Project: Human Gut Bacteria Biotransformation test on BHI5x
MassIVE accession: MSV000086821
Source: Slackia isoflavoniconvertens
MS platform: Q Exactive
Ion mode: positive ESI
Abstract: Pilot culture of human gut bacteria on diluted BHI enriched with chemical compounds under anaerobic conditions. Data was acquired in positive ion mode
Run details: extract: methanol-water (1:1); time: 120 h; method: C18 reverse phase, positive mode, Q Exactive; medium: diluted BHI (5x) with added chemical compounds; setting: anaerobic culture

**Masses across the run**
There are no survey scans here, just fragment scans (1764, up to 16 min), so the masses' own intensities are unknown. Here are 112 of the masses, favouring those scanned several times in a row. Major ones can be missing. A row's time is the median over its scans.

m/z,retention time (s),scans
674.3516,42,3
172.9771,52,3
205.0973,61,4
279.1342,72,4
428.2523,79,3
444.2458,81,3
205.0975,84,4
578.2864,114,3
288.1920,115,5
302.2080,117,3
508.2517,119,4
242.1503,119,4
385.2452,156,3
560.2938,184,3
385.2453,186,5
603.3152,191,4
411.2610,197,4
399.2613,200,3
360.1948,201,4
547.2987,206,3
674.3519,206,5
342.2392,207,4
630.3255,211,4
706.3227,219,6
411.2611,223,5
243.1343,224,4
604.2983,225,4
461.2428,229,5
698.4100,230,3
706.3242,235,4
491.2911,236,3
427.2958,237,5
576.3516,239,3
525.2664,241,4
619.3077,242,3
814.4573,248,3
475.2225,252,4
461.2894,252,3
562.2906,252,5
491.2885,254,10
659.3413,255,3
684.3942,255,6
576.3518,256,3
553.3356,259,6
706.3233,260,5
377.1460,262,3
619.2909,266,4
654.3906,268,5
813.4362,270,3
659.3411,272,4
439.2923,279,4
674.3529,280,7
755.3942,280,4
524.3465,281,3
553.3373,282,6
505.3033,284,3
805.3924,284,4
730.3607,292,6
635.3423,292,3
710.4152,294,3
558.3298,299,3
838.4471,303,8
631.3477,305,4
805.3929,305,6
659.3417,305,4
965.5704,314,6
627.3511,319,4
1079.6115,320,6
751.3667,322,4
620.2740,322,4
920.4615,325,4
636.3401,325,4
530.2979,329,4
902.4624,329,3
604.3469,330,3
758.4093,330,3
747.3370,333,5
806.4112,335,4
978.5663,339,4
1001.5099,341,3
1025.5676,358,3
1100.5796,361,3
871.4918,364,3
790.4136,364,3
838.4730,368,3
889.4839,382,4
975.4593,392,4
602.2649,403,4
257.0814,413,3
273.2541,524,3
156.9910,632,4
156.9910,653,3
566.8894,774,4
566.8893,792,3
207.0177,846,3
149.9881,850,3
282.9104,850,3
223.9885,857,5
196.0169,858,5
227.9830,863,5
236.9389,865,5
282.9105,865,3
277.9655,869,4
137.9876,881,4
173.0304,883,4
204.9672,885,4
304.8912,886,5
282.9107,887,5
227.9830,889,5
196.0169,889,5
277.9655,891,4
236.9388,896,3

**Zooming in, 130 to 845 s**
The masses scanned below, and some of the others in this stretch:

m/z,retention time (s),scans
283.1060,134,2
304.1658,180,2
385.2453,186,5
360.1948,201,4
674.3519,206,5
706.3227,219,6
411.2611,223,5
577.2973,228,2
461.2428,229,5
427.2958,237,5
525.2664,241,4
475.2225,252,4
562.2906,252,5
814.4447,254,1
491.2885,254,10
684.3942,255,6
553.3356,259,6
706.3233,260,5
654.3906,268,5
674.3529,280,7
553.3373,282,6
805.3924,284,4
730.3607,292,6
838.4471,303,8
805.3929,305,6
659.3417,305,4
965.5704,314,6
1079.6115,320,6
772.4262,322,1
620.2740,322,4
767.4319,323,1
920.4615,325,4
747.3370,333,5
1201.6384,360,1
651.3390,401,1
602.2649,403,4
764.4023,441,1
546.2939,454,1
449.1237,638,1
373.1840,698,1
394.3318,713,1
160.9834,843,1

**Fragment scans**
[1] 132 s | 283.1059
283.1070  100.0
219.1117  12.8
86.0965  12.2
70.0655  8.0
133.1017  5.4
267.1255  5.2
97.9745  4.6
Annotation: Best ion formula, uncertain: C14H16N2NaO3+.

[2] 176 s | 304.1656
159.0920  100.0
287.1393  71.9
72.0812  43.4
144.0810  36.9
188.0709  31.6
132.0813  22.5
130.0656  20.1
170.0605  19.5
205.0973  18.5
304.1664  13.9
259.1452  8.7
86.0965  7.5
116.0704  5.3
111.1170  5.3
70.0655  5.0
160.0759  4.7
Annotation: Neutral losses: NH3 to 287.1393. Likely tryptophylvaline, CC(C)C(NC(=O)C(N)Cc1c[nH]c2ccccc12)C(=O)O or a close isomer (C16H21N3O3, [M+H]+).

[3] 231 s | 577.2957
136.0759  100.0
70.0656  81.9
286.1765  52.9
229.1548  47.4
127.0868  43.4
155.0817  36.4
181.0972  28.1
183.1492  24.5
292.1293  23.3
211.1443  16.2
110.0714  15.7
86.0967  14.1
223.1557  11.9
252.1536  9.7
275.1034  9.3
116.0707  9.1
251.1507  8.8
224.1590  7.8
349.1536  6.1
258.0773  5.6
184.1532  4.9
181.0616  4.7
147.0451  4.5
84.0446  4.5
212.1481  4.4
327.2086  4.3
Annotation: Fragments with one fitting formula: 155.0817 C7H11N2O2+, 136.0759 C8H10NO+, 127.0868 C6H11N2O+, 110.0714 C5H8N3+, 70.0656 C4H8N+. Commonly read as 136.0759 (tyrosine immonium), 110.0714 (histidine immonium), 70.0656 (proline immonium), though other structures fit. No formula scored well. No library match.

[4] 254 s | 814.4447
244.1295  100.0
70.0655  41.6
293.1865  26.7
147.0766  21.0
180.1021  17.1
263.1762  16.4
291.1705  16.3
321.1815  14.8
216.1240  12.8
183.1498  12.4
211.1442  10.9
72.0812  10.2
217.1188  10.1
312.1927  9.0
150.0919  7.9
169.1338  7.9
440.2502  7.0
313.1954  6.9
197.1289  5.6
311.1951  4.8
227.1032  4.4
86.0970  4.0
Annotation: Fragments with one fitting formula: 169.1338 C9H17N2O+, 150.0919 C9H12NO+, 147.0766 C5H11N2O3+, 72.0812 C4H10N+, 70.0655 C4H8N+. Commonly read as 70.0655 (proline immonium), though other structures fit. No formula scored well. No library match.

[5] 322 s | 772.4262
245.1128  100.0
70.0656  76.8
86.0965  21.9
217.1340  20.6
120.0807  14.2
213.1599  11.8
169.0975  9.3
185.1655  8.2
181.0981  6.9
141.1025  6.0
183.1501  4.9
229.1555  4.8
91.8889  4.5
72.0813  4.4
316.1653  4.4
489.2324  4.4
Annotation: Likely formula C38H57N7O10 ([M+H]+, ion C38H58N7O10+). Likely class: Polypeptides.
Structure candidates for C38H57N7O10 [M+H]+, most likely first: CC(C)CC(N)C(=O)NC(C(=O)NC(C)C(=O)N1CCCC1C(=O)NC(Cc1ccccc1)C(=O)N1CCCC1C(=O)NC(CCC(=O)O)C(=O)O)C(C)C (in silico) (0.13) | other (0.87)

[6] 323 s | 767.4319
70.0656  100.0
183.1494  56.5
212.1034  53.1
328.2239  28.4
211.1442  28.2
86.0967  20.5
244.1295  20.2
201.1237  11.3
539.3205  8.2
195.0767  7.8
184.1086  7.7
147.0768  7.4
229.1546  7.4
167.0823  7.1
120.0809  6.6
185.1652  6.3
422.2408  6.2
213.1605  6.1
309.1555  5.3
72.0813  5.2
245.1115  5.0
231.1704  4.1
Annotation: Best ion formula, uncertain: C35H59N8O11+.

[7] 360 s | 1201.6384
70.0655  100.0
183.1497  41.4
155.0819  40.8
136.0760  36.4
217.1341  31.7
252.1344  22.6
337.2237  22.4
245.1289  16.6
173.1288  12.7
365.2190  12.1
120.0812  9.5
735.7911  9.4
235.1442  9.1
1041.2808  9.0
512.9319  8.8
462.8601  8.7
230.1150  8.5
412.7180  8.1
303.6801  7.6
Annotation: Fragments with one fitting formula: 173.1288 C8H17N2O2+, 155.0819 C7H11N2O2+, 136.0760 C8H10NO+, 120.0812 C8H10N+, 70.0655 C4H8N+. Commonly read as 136.0760 (tyrosine immonium), 70.0655 (proline immonium), though other structures fit. No formula scored well. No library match.

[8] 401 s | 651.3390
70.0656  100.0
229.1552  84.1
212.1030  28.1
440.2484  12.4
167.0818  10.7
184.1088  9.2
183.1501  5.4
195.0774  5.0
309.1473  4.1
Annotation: Fragments with one fitting formula: 167.0818 C8H11N2O2+, 70.0656 C4H8N+. Commonly read as 70.0656 (proline immonium), though other structures fit. No formula scored well. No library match.

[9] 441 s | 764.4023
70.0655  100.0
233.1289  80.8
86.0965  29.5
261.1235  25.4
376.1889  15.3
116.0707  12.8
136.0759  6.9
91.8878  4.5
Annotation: Likely formula C39H53N7O9 ([M+H]+, ion C39H54N7O9+).

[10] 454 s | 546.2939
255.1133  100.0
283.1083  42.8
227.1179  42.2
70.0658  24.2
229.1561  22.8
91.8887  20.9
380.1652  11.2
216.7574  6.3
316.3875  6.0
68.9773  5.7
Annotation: Likely formula C27H36N4O7 ([M+NH4]+, ion C27H40N5O7+). This ion alone may not settle the call.

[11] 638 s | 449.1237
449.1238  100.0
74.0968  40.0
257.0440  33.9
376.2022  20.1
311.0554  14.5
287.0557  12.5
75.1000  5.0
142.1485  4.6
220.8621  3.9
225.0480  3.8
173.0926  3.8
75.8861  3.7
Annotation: Fragments with one fitting formula: 173.0926 C7H13N2O3+, 74.0968 C4H12N+. No formula scored well. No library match.

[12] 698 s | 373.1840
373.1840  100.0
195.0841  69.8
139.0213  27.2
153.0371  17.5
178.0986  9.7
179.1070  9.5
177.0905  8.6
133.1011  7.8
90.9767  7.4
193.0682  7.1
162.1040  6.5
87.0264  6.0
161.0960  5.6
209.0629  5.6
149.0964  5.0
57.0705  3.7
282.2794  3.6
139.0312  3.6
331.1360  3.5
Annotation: Fragments with one fitting formula: 161.0960 C11H13O+, 149.0964 C10H13O+, 133.1011 C10H13+. Formula candidates: C22H29O3S+, score 0.45. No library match.

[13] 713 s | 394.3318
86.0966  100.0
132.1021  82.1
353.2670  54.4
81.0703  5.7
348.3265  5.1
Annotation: Tentatively the lipid FA 18:2 amide of leucine (C24H43NO3, [M+H]+).

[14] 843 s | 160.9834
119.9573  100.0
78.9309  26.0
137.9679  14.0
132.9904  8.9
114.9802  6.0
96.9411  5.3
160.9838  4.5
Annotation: Likely inorganic or metal-containing ion.

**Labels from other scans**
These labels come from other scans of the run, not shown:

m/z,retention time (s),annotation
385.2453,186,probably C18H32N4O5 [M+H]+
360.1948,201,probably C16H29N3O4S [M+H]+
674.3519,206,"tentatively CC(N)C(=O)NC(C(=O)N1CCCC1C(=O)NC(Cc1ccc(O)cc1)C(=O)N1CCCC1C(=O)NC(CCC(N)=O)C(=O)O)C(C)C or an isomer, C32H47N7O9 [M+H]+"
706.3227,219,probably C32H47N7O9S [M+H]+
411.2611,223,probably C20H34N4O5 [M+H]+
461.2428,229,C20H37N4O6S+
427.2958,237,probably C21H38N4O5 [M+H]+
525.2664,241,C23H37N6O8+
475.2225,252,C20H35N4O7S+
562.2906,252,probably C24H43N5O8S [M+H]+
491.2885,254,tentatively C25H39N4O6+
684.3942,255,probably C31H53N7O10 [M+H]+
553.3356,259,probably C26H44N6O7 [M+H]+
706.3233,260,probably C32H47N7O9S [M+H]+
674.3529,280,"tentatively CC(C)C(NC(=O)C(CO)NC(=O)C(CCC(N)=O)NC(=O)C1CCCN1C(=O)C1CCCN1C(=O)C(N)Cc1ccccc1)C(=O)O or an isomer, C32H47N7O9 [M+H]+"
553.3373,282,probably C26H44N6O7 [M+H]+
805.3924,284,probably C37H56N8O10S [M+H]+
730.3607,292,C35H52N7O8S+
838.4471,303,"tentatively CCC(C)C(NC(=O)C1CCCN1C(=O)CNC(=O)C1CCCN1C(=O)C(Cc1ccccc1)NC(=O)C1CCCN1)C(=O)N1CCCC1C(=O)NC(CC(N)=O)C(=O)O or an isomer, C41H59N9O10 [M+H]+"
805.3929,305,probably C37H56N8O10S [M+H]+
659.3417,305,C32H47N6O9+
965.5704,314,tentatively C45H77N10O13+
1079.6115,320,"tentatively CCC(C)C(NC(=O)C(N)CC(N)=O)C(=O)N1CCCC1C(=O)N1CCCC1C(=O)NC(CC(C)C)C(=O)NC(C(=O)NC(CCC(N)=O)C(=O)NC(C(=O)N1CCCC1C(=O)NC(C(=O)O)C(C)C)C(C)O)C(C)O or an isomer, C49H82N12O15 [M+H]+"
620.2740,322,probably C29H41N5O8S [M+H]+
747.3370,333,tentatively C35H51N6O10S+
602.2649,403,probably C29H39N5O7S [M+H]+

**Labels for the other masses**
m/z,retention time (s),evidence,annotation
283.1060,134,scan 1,tentatively C14H16N2NaO3+
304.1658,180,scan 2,"likely tryptophylvaline or an isomer, C16H21N3O3 [M+H]+"
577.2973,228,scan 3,unknown
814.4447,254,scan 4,unknown
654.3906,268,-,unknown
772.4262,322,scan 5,probably C38H57N7O10 [M+H]+
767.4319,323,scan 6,tentatively C35H59N8O11+
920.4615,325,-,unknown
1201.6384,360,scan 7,unknown
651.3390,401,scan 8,unknown
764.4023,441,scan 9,probably C39H53N7O9 [M+H]+
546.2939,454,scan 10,probably C27H36N4O7 [M+NH4]+
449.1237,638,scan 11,unknown
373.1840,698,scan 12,unknown
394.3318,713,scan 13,"tentatively FA 18:2 amide of leucine, C24H43NO3 [M+H]+"
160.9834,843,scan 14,probably an inorganic or metal-containing ion